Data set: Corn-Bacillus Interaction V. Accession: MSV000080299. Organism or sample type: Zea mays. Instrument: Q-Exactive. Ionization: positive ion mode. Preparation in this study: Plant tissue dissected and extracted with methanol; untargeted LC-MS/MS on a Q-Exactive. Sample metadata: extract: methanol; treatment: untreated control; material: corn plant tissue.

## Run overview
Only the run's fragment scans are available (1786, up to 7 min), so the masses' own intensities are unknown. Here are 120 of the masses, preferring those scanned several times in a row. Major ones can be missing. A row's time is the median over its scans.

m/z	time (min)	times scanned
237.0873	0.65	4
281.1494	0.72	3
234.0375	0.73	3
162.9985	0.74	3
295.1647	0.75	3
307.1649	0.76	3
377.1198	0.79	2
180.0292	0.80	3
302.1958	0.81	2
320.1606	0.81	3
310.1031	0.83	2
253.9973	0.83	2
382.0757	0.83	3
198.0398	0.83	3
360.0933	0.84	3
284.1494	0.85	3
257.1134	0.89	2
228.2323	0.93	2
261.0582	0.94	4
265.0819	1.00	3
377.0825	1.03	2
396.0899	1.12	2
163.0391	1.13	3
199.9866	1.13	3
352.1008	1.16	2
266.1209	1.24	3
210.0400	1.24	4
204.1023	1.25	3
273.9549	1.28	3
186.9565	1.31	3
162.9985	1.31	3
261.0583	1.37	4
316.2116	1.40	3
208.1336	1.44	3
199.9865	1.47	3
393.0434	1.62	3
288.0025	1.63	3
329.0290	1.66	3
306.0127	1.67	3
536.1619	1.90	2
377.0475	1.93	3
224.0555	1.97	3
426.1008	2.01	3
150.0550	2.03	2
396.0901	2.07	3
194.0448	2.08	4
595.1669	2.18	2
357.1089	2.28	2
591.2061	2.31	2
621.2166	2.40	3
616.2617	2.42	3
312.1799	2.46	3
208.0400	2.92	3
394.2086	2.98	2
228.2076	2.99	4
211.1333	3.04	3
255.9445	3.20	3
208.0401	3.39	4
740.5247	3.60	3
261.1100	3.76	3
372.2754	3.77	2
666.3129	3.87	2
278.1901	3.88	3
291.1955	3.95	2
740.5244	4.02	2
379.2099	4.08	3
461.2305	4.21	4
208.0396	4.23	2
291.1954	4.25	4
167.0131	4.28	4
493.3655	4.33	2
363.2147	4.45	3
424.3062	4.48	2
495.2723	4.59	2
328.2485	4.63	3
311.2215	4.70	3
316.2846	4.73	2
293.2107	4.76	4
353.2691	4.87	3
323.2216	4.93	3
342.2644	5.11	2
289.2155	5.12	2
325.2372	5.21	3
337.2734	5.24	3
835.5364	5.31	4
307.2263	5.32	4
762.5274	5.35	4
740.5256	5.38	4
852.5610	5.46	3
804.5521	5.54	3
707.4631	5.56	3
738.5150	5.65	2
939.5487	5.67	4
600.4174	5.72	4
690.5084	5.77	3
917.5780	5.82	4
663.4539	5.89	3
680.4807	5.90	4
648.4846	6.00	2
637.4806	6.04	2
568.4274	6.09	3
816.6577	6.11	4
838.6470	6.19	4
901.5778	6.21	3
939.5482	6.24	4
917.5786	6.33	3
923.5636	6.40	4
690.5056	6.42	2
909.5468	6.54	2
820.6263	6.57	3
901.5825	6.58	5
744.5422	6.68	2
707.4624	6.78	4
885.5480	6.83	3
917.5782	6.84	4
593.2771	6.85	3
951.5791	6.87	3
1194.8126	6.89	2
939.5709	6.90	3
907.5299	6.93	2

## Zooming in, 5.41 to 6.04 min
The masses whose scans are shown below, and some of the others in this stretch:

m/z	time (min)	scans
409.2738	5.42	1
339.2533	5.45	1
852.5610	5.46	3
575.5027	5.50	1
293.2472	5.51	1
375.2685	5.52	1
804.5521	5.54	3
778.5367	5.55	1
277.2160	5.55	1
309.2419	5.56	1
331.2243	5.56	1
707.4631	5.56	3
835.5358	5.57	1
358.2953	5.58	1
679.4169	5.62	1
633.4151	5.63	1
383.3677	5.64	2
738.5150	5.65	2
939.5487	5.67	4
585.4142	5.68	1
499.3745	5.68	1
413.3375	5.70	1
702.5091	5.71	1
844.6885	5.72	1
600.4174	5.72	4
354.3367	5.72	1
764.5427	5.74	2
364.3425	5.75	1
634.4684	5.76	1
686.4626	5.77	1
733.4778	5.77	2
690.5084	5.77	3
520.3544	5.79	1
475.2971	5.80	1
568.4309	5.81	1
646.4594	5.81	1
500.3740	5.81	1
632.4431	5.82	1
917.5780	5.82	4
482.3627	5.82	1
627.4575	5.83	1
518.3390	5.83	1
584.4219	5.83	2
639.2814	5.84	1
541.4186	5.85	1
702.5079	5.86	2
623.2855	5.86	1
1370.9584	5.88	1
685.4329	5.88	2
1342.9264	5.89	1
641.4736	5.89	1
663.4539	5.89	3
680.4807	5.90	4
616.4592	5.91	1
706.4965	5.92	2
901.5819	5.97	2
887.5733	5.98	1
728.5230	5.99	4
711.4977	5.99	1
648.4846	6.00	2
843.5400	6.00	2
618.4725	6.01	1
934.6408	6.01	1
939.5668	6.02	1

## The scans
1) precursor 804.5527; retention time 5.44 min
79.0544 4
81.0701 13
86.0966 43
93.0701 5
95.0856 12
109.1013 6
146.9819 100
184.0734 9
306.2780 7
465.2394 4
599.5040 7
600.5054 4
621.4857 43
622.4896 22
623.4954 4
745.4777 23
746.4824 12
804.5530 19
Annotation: Tentatively the lipid PC 36:4 (C44H80NO8P, [M+Na]+). Confidence 0.60.
Annotated peaks:
81.0701 C6H9+
86.0966 C5H12N+
93.0701 C7H9+
95.0856 C7H11+
109.1013 C8H13+
146.9819 C2H5NaO4P+
745.4777 C41H71NaO8P+ (C3H9N lost)
746.4824 C41H72NaO8P+•
804.5530 C44H80NNaO8P+ precursor

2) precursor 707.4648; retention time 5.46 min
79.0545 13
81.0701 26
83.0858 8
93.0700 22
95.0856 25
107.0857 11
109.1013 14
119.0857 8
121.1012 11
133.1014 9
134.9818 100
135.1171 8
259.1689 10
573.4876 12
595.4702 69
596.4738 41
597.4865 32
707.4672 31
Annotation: [M+Na]+ of C38H69O8P; probably CCC=CCC=CCC=CCCCCCCCC(=O)OC(COC(=O)CCCCCCCCCCCCCCC)COP(=O)(O)OC or a near isomer. Another ion of the same compound would help confirm this. Confidence 0.81.
Annotated peaks:
79.0545 C6H7+
81.0701 C6H9+
83.0858 C6H11+
93.0700 C7H9+
95.0856 C7H11+
107.0857 C8H11+
109.1013 C8H13+
119.0857 C9H11+
121.1012 C9H13+
133.1014 C10H13+
134.9818 CH5NaO4P+
135.1171 C10H15+
259.1689 C17H23O2+
597.4865 C37H66NaO4+
707.4672 C38H69NaO8P+ precursor

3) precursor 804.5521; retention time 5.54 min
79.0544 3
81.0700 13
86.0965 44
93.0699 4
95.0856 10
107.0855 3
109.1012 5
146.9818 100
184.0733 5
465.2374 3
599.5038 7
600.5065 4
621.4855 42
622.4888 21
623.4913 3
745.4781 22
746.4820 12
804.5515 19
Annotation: Tentatively the lipid PC 36:4 (C44H80NO8P, [M+Na]+). Confidence 0.60.
Annotated peaks:
81.0700 C6H9+
86.0965 C5H12N+
93.0699 C7H9+
95.0856 C7H11+
109.1012 C8H13+
146.9818 C2H5NaO4P+
745.4781 C41H71NaO8P+ (C3H9N lost)
746.4820 C41H72NaO8P+•
804.5515 C44H80NNaO8P+ precursor

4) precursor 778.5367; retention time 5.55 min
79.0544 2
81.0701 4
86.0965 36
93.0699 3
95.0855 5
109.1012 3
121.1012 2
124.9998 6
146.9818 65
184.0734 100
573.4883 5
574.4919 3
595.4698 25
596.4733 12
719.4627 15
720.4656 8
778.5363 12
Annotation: Composition C42H78NNaO8P+; not identified further. Confidence 0.97. Class: Glycerophospholipids.
Annotated peaks:
86.0965 C5H12N+
95.0855 C7H11+
146.9818 C2H5NaO4P+
719.4627 C39H69NaO8P+ (C3H9N lost)
778.5363 C42H78NNaO8P+ precursor

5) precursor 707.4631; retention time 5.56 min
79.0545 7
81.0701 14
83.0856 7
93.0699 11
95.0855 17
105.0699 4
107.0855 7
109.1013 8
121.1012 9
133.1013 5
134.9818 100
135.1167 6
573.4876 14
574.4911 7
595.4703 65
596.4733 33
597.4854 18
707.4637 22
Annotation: [M+Na]+ of C38H69O8P; probably CCC=CCC=CCC=CCCCCCCCC(=O)OC(COC(=O)CCCCCCCCCCCCCCC)COP(=O)(O)OC or a near isomer. Another ion of the same compound would help confirm this. Confidence 0.81.
Annotated peaks:
79.0545 C6H7+
81.0701 C6H9+
83.0856 C6H11+
93.0699 C7H9+
95.0855 C7H11+
105.0699 C8H9+
107.0855 C8H11+
109.1013 C8H13+
121.1012 C9H13+
133.1013 C10H13+
134.9818 CH5NaO4P+
135.1167 C10H15+
597.4854 C37H66NaO4+
707.4637 C38H69NaO8P+ precursor

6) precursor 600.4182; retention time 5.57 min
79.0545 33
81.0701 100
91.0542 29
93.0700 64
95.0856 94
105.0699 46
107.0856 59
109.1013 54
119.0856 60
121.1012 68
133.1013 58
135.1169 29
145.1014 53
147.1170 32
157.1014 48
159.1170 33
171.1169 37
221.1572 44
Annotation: Fragments with one fitting formula: 171.1169 C13H15+, 159.1170 C12H15+, 157.1014 C12H13+, 147.1170 C11H15+, 145.1014 C11H13+, 135.1169 C10H15+, 133.1013 C10H13+, 121.1012 C9H13+, 119.0856 C9H11+, 109.1013 C8H13+, 107.0856 C8H11+, 105.0699 C8H9+, 95.0856 C7H11+, 93.0700 C7H9+, 91.0542 C7H7+, 81.0701 C6H9+, 79.0545 C6H7+. Often a marker: 91.0542 (benzyl or tropylium); isomers are possible. No formula scored well. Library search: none.

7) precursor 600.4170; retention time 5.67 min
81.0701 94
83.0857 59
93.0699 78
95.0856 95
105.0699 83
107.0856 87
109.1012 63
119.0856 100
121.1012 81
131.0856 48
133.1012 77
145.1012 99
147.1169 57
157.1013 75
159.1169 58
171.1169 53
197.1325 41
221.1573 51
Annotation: Fragments with one fitting formula: 171.1169 C13H15+, 159.1169 C12H15+, 157.1013 C12H13+, 147.1169 C11H15+, 145.1012 C11H13+, 133.1012 C10H13+, 131.0856 C10H11+, 121.1012 C9H13+, 119.0856 C9H11+, 109.1012 C8H13+, 107.0856 C8H11+, 105.0699 C8H9+, 95.0856 C7H11+, 93.0699 C7H9+, 83.0857 C6H11+, 81.0701 C6H9+. No formula scored well. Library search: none.

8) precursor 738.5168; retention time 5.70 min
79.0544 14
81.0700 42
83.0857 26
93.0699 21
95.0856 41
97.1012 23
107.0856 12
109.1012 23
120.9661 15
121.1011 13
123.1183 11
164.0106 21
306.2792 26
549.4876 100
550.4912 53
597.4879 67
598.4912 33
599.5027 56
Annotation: Fragments with one fitting formula: 121.1011 C9H13+, 109.1012 C8H13+, 107.0856 C8H11+, 97.1012 C7H13+, 95.0856 C7H11+, 93.0699 C7H9+, 83.0857 C6H11+, 81.0700 C6H9+, 79.0544 C6H7+. No formula scored well. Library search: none.

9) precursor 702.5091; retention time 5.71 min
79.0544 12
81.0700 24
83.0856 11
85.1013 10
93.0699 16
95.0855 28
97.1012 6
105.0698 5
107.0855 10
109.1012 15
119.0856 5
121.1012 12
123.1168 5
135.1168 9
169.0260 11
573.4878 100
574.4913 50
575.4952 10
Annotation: Ion formula probably C38H73NO8P+. Confidence 0.68.
Annotated peaks:
79.0544 C6H7+
81.0700 C6H9+
83.0856 C6H11+
85.1013 C6H13+
93.0699 C7H9+
95.0855 C7H11+
97.1012 C7H13+
105.0698 C8H9+
107.0855 C8H11+
109.1012 C8H13+
119.0856 C9H11+
121.1012 C9H13+
123.1168 C9H15+
135.1168 C10H15+
169.0260 C4H10O5P+
573.4878 C37H65O4+

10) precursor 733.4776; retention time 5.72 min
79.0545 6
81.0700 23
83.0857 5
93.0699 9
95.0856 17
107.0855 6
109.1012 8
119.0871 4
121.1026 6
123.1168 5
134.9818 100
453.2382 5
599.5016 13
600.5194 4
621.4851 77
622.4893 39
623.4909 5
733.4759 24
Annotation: Tentatively CCCCCC=CCC=CCCCCCCCC(=O)OCC(COP(=O)(O)OC)OC(=O)CCCCCCCC=CCC=CCCCCC or a related isomer (C40H71O8P, [M+Na]+). Confidence 0.61.
Annotated peaks:
79.0545 C6H7+
81.0700 C6H9+
83.0857 C6H11+
93.0699 C7H9+
95.0856 C7H11+
107.0855 C8H11+
109.1012 C8H13+
123.1168 C9H15+
134.9818 CH5NaO4P+
733.4759 C40H71NaO8P+ precursor

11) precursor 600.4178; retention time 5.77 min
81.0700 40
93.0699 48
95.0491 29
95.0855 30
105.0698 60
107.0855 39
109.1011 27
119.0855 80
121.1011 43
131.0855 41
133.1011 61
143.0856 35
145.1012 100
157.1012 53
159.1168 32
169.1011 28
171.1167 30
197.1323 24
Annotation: Fragments with one fitting formula: 171.1167 C13H15+, 169.1011 C13H13+, 159.1168 C12H15+, 157.1012 C12H13+, 145.1012 C11H13+, 143.0856 C11H11+, 133.1011 C10H13+, 131.0855 C10H11+, 121.1011 C9H13+, 119.0855 C9H11+, 109.1011 C8H13+, 107.0855 C8H11+, 105.0698 C8H9+, 95.0855 C7H11+, 93.0699 C7H9+, 81.0700 C6H9+. Formula candidates: C36H59NO4P+, score 0.18. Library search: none.

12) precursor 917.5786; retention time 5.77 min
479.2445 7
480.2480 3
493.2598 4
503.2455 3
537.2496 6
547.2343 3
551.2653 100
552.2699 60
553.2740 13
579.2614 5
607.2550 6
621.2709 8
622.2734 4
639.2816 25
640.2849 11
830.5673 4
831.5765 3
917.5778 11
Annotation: Ion formula probably C56H77N4O7+. Confidence 0.68.
Chance of each structure for C56H76N4O7 [M+H]+:
C=Cc1c(C)c2cc3nc(c4c5nc(cc6[nH]c(cc1[nH]2)c(C)c6CC)C(C)=C5C(=O)OC4(OC)C(=O)OC)C(CCC(=O)OCC=C(C)CCCC(C)CCCC(C)CCCC(C)C)C3C (0.17)
C=Cc1c2[nH]c(c1C)C=C1N=C(C(=C(O)C(=O)OC)C3=NC(=CC4=NC(=C2)C(C)=C4CC)C(C)=C3C(=O)OC)C(CCC(=O)OCC=C(C)CCCC(C)CCCC(C)CCCC(C)C)C1C (0.06)
none of these (0.77)
Annotated peaks:
537.2496 C32H33N4O4+
551.2653 C33H35N4O4+
552.2699 C30H38N3O7+
579.2614 C34H35N4O5+
607.2550 C35H35N4O6+
621.2709 C36H37N4O6+
639.2816 C36H39N4O7+
917.5778 C56H77N4O7+ precursor

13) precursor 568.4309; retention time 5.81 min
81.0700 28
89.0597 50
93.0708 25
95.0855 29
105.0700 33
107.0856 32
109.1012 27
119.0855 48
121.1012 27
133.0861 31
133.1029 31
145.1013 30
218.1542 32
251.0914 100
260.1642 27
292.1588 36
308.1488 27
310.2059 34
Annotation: Fragments with one fitting formula: 145.1013 C11H13+, 121.1012 C9H13+, 119.0855 C9H11+, 109.1012 C8H13+, 107.0856 C8H11+, 105.0700 C8H9+, 95.0855 C7H11+, 93.0708 C7H9+, 89.0597 C4H9O2+, 81.0700 C6H9+. Often a marker: 89.0597 (polyethylene glycol unit); isomers are possible. No formula scored well. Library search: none.

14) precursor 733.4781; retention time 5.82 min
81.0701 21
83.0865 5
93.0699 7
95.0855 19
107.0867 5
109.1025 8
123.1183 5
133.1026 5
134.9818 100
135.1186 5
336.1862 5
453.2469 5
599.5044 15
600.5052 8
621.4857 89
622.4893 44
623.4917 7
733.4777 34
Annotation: Tentatively CCCCCC=CCC=CCCCCCCCC(=O)OCC(COP(=O)(O)OC)OC(=O)CCCCCCCC=CCC=CCCCCC or a related isomer (C40H71O8P, [M+Na]+). Confidence 0.60.
Annotated peaks:
81.0701 C6H9+
83.0865 C6H11+
93.0699 C7H9+
95.0855 C7H11+
134.9818 CH5NaO4P+
733.4777 C40H71NaO8P+ precursor

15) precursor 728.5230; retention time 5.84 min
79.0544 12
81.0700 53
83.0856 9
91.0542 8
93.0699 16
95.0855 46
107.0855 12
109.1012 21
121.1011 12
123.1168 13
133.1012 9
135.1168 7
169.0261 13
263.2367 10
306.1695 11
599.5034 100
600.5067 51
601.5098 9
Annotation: [M+NH4]+ of C40H71O8P; probably CCCCCC=CCC=CCCCCCCCC(=O)OCC(COP(=O)(O)OC)OC(=O)CCCCCCCC=CCC=CCCCCC or a near isomer. Confidence 0.72.
Annotated peaks:
79.0544 C6H7+
81.0700 C6H9+
83.0856 C6H11+
91.0542 C7H7+
93.0699 C7H9+
95.0855 C7H11+
107.0855 C8H11+
109.1012 C8H13+
121.1011 C9H13+
123.1168 C9H15+
133.1012 C10H13+
135.1168 C10H15+
169.0261 C4H10O5P+
263.2367 C18H31O+
306.1695 C17H24NO4+
599.5034 C39H67O4+

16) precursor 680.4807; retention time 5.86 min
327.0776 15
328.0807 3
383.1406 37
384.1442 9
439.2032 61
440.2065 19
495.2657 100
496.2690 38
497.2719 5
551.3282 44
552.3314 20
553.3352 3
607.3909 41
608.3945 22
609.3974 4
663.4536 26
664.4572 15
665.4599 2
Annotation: [M+NH4]+ of C42H63O4P, probably Tris(2,4-di-tert-butylphenyl)phosphate, CC(C)(C)c1ccc(OP(=O)(Oc2ccc(C(C)(C)C)cc2C(C)(C)C)Oc2ccc(C(C)(C)C)cc2C(C)(C)C)c(C(C)(C)C)c1. Confidence 0.86. Class: Organic phosphoric acids and derivatives.
Chance of each structure for C42H63O4P [M+NH4]+:
Tris(2,4-di-tert-butylphenyl)phosphate, CC(C)(C)c1ccc(OP(=O)(Oc2ccc(C(C)(C)C)cc2C(C)(C)C)Oc2ccc(C(C)(C)C)cc2C(C)(C)C)c(C(C)(C)C)c1 (0.86)
none of these (0.14)
Annotated peaks:
327.0776 C18H16O4P+
383.1406 C22H24O4P+
439.2032 C26H32O4P+
495.2657 C30H40O4P+
551.3282 C34H48O4P+
607.3909 C38H56O4P+ (C4H11N lost)
663.4536 C42H64O4P+ (NH3 lost)

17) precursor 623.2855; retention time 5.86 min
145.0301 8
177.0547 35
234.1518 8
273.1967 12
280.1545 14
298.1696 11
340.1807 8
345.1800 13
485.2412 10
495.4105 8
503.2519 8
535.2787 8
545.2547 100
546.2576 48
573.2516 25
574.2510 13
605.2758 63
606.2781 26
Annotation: Composition C36H39N4O6+; not identified further. Confidence 0.94. Class: Tetrapyrroles and derivatives.
Annotated peaks:
177.0547 C10H9O3+
273.1967 C17H25N2O+
280.1545 C15H22NO4+
298.1696 C18H22N2O2+•
340.1807 C23H22N3+
345.1800 C19H25N2O4+
503.2519 C30H35N2O5+
545.2547 C34H33N4O3+ (C2H6O3 lost)
573.2516 C35H33N4O4+
605.2758 C36H37N4O5+ (H2O lost)

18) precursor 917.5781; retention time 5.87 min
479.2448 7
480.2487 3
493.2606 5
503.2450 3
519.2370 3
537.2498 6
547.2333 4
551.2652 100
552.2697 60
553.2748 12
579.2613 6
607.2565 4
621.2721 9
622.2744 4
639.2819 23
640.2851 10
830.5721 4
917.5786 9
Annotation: Ion formula probably C56H77N4O7+. Confidence 0.68.
Chance of each structure for C56H76N4O7 [M+H]+:
C=Cc1c(C)c2cc3nc(c4c5nc(cc6[nH]c(cc1[nH]2)c(C)c6CC)C(C)=C5C(=O)OC4(OC)C(=O)OC)C(CCC(=O)OCC=C(C)CCCC(C)CCCC(C)CCCC(C)C)C3C (0.17)
C=Cc1c2[nH]c(c1C)C=C1N=C(C(=C(O)C(=O)OC)C3=NC(=CC4=NC(=C2)C(C)=C4CC)C(C)=C3C(=O)OC)C(CCC(=O)OCC=C(C)CCCC(C)CCCC(C)CCCC(C)C)C1C (0.06)
none of these (0.77)
Annotated peaks:
537.2498 C32H33N4O4+
551.2652 C33H35N4O4+
552.2697 C30H38N3O7+
579.2613 C34H35N4O5+
607.2565 C35H35N4O6+
621.2721 C36H37N4O6+
639.2819 C36H39N4O7+
917.5786 C56H77N4O7+ precursor

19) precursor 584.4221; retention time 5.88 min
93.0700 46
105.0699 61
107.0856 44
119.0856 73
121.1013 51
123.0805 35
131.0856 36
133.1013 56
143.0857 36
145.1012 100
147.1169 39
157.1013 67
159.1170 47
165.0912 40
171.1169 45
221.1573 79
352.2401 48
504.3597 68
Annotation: Fragments with one fitting formula: 171.1169 C13H15+, 159.1170 C12H15+, 157.1013 C12H13+, 147.1169 C11H15+, 145.1012 C11H13+, 143.0857 C11H11+, 133.1013 C10H13+, 131.0856 C10H11+, 121.1013 C9H13+, 119.0856 C9H11+, 107.0856 C8H11+, 105.0699 C8H9+, 93.0700 C7H9+. No formula scored well. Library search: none.

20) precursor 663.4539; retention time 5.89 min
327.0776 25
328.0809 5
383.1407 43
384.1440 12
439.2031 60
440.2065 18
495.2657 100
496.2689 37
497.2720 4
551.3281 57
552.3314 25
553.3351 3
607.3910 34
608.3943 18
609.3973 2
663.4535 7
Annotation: Comes out with scan 16, and together they fit one molecule, C42H63O4P, as [M+NH4]+ there and [M+H]+ here. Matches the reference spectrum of Tris(2,4-di-tert-butylphenyl)phosphate. Formula C42H63O4P, ion [M+H]+, structure CC(C)(C)c1ccc(OP(=O)(Oc2ccc(C(C)(C)C)cc2C(C)(C)C)Oc2ccc(C(C)(C)C)cc2C(C)(C)C)c(C(C)(C)C)c1. A positional isomer or stereoisomer could give the same spectrum. (Organic acids and derivatives / Organic phosphoric acids and derivatives).
Annotated peaks:
327.0776 C18H16O4P+
383.1407 C22H24O4P+
439.2031 C26H32O4P+
495.2657 C30H40O4P+
551.3281 C34H48O4P+
607.3910 C38H56O4P+ (C4H8 lost)
663.4535 C42H64O4P+ precursor

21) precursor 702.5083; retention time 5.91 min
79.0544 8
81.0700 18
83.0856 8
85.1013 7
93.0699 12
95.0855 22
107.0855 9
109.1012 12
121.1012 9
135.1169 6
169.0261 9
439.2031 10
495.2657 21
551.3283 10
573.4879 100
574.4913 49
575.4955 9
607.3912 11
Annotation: Ion formula probably C38H73NO8P+. Confidence 0.68.
Chance of each structure for C38H69O8P [M+NH4]+:
CCC=CCC=CCC=CCCCCCCCC(=O)OC(COC(=O)CCCCCCCCCCCCCCC)COP(=O)(O)OC (0.13)
none of these (0.87)
Annotated peaks:
79.0544 C6H7+
81.0700 C6H9+
83.0856 C6H11+
85.1013 C6H13+
93.0699 C7H9+
95.0855 C7H11+
107.0855 C8H11+
109.1012 C8H13+
121.1012 C9H13+
135.1169 C10H15+
169.0261 C4H10O5P+
573.4879 C37H65O4+

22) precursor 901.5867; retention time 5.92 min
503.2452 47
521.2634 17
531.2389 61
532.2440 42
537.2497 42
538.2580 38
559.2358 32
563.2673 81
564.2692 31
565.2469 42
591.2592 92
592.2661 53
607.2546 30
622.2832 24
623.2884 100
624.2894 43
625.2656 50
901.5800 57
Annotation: Ion formula probably C56H77N4O6+. Confidence 0.74.
Chance of each structure for C56H76N4O6 [M+H]+:
C=CC1=C(C)C2=NC1=CC1=NC(=CC3=C(C)C4=C(O)C(OC)(C(=O)OC)C(=C5NC(=C2)C(C)C5CCC(=O)OCC=C(C)CCCC(C)CCCC(C)CCCC(C)C)C4=N3)C(CC)=C1C (0.19)
none of these (0.81)
Annotated peaks:
521.2634 C30H37N2O6+
531.2389 C33H31N4O3+
532.2440 C30H34N3O6+
537.2497 C32H33N4O4+
538.2580 C34H36NO5+
559.2358 C34H31N4O4+
563.2673 C34H35N4O4+
565.2469 C33H33N4O5+
591.2592 C35H35N4O5+
592.2661 C37H38NO6+
607.2546 C35H35N4O6+
623.2884 C36H39N4O6+
901.5800 C56H77N4O6+ precursor

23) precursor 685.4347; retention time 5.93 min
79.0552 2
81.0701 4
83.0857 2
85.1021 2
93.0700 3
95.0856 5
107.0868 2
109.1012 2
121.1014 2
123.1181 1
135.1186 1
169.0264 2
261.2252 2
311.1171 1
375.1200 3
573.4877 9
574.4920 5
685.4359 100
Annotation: Elutes with scan 16, and together they fit one molecule, C42H63O4P, as [M+NH4]+ there and [M+Na]+ here. The ion is then C42H63NaO4P+.

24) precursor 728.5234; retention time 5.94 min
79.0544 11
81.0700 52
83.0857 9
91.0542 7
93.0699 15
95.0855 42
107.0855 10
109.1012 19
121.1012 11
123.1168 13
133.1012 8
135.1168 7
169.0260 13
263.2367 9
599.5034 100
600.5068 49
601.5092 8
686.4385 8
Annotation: [M+NH4]+ of C40H71O8P; probably CCCCCC=CCC=CCCCCCCCC(=O)OCC(COP(=O)(O)OC)OC(=O)CCCCCCCC=CCC=CCCCCC or a near isomer. Confidence 0.72.
Annotated peaks:
79.0544 C6H7+
81.0700 C6H9+
83.0857 C6H11+
91.0542 C7H7+
93.0699 C7H9+
95.0855 C7H11+
107.0855 C8H11+
109.1012 C8H13+
121.1012 C9H13+
123.1168 C9H15+
133.1012 C10H13+
135.1168 C10H15+
169.0260 C4H10O5P+
263.2367 C18H31O+
599.5034 C39H67O4+

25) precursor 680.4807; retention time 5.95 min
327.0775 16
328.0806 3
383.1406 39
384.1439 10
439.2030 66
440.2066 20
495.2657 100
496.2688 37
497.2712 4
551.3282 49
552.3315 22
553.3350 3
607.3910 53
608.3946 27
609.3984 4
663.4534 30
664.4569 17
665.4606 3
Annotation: [M+NH4]+ of C42H63O4P, probably Tris(2,4-di-tert-butylphenyl)phosphate, CC(C)(C)c1ccc(OP(=O)(Oc2ccc(C(C)(C)C)cc2C(C)(C)C)Oc2ccc(C(C)(C)C)cc2C(C)(C)C)c(C(C)(C)C)c1. Confidence 0.86. Class: Organic phosphoric acids and derivatives.
Chance of each structure for C42H63O4P [M+NH4]+:
Tris(2,4-di-tert-butylphenyl)phosphate, CC(C)(C)c1ccc(OP(=O)(Oc2ccc(C(C)(C)C)cc2C(C)(C)C)Oc2ccc(C(C)(C)C)cc2C(C)(C)C)c(C(C)(C)C)c1 (0.86)
none of these (0.14)
Annotated peaks:
327.0775 C18H16O4P+
383.1406 C22H24O4P+
439.2030 C26H32O4P+
495.2657 C30H40O4P+
551.3282 C34H48O4P+
607.3910 C38H56O4P+ (C4H11N lost)
663.4534 C42H64O4P+ (NH3 lost)

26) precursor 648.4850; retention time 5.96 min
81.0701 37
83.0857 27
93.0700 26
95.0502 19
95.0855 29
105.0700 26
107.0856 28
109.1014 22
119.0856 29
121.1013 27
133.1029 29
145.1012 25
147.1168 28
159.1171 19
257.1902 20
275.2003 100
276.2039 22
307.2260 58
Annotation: Fragments with one fitting formula: 159.1171 C12H15+, 147.1168 C11H15+, 145.1012 C11H13+, 121.1013 C9H13+, 119.0856 C9H11+, 109.1014 C8H13+, 107.0856 C8H11+, 105.0700 C8H9+, 95.0855 C7H11+, 95.0502 C6H7O+, 93.0700 C7H9+, 83.0857 C6H11+, 81.0701 C6H9+. No formula scored well. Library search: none.

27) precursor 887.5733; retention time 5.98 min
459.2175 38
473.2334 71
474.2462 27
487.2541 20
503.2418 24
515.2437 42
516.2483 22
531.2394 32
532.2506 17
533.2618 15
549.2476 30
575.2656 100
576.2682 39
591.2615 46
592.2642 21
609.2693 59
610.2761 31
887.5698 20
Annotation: Ion formula probably C55H75N4O6+. Confidence 0.68.
Annotated peaks:
474.2462 C24H34N4O6+•
487.2541 C25H35N4O6+
516.2483 C30H34N3O5+
531.2394 C33H31N4O3+
532.2506 C35H34NO4+
533.2618 C31H37N2O6+
549.2476 C33H33N4O4+
575.2656 C35H35N4O4+
591.2615 C35H35N4O5+
609.2693 C35H37N4O6+
610.2761 C35H38N4O6+•
887.5698 C55H75N4O6+ precursor

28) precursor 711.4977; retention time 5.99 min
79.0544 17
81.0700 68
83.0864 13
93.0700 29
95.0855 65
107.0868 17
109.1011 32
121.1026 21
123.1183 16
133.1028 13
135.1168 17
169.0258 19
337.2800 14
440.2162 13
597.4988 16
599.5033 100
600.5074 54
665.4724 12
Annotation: Tentatively CCCCCC=CCC=CCCCCCCCC(=O)OCC(COP(=O)(O)OC)OC(=O)CCCCCCCC=CCC=CCCCCC or a related isomer (C40H71O8P, [M+H]+). Confidence 0.54.
Annotated peaks:
79.0544 C6H7+
81.0700 C6H9+
83.0864 C6H11+
93.0700 C7H9+
95.0855 C7H11+
109.1011 C8H13+
135.1168 C10H15+
169.0258 C4H10O5P+
597.4988 C36H70O4P+
599.5033 C39H67O4+

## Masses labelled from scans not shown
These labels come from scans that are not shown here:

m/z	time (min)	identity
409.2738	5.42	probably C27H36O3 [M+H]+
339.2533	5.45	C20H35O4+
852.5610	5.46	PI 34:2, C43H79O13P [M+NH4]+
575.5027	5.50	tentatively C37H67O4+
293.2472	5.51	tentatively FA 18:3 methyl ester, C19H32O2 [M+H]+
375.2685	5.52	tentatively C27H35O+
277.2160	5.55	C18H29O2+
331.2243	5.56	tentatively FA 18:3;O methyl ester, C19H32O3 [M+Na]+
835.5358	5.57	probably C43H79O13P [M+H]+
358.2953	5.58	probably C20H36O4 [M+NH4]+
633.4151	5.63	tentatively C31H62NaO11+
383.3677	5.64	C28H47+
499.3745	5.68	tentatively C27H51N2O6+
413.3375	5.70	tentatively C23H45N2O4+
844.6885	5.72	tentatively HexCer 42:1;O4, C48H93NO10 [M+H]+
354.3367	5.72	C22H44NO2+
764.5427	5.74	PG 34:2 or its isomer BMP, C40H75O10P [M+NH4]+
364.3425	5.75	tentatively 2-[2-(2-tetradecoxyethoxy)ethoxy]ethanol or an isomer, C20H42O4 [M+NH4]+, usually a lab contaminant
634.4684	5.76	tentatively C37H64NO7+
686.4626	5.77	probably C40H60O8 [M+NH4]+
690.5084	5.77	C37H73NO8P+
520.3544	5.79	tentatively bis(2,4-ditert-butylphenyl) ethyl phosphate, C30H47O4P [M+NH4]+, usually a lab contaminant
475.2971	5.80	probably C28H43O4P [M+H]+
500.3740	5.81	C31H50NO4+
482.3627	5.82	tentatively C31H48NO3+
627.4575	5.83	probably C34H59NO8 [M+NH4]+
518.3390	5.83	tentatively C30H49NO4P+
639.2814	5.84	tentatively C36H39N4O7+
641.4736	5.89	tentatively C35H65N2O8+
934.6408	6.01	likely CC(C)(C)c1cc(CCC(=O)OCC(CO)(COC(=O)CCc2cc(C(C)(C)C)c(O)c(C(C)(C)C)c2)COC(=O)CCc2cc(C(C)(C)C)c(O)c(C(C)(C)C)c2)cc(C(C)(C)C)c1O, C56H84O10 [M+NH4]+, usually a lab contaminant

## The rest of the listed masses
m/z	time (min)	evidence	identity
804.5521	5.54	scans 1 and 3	tentatively PC 36:4, C44H80NO8P [M+Na]+
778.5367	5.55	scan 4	C42H78NNaO8P+
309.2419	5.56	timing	probably [M+H]+ of the molecule that gives 331.2243 (tentatively FA 18:3;O methyl ester)
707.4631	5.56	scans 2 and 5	likely CCC=CCC=CCC=CCCCCCCCC(=O)OC(COC(=O)CCCCCCCCCCCCCCC)COP(=O)(O)OC or an isomer, C38H69O8P [M+Na]+
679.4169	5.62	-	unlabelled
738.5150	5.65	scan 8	unlabelled
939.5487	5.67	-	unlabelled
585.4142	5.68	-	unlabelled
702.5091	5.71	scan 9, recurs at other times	tentatively C38H73NO8P+ (perhaps background, or a peak's tail)
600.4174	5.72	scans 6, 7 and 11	unlabelled
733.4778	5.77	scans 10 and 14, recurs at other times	tentatively CCCCCC=CCC=CCCCCCCCC(=O)OCC(COP(=O)(O)OC)OC(=O)CCCCCCCC=CCC=CCCCCC or an isomer, C40H71O8P [M+Na]+ (perhaps background, or a peak's tail)
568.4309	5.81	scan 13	unlabelled
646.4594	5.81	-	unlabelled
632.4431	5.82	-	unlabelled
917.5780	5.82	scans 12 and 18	tentatively C56H77N4O7+
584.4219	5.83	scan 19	unlabelled
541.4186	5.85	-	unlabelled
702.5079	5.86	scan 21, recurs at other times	tentatively C38H73NO8P+ (perhaps background, or a peak's tail)
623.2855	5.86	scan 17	C36H39N4O6+
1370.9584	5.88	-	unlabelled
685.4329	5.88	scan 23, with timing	probably [M+Na]+ of the molecule that gives 663.4539 (putatively Tris(2,4-di-tert-butylphenyl)phosphate), usually a lab contaminant
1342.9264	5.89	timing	probably [2M+NH4]+ of the molecule that gives 663.4539 (putatively Tris(2,4-di-tert-butylphenyl)phosphate), usually a lab contaminant
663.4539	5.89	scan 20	putatively Tris(2,4-di-tert-butylphenyl)phosphate, C42H63O4P [M+H]+, usually a lab contaminant
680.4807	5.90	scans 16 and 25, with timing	probably [M+NH4]+ of the molecule that gives 663.4539 (putatively Tris(2,4-di-tert-butylphenyl)phosphate), usually a lab contaminant
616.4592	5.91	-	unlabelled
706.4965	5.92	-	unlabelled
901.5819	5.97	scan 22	tentatively C56H77N4O6+
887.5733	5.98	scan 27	tentatively C55H75N4O6+
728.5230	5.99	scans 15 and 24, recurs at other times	likely CCCCCC=CCC=CCCCCCCCC(=O)OCC(COP(=O)(O)OC)OC(=O)CCCCCCCC=CCC=CCCCCC or an isomer, C40H71O8P [M+NH4]+ (perhaps background, or a peak's tail)
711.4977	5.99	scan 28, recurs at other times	tentatively CCCCCC=CCC=CCCCCCCCC(=O)OCC(COP(=O)(O)OC)OC(=O)CCCCCCCC=CCC=CCCCCC or an isomer, C40H71O8P [M+H]+ (perhaps background, or a peak's tail)
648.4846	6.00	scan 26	unlabelled
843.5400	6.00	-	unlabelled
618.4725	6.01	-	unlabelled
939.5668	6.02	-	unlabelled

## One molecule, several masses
- At 5.56 min, 2 masses probably come from one molecule, tentatively FA 18:3;O methyl ester (C19H32O3): 331.2243 [M+Na]+ and 309.2419 [M+H]+.
- At 5.89 min, 4 masses probably come from one molecule, putatively Tris(2,4-di-tert-butylphenyl)phosphate (C42H63O4P), usually a lab contaminant: 663.4539 [M+H]+, 685.4329 [M+Na]+, 680.4807 [M+NH4]+ and 1342.9264 [2M+NH4]+.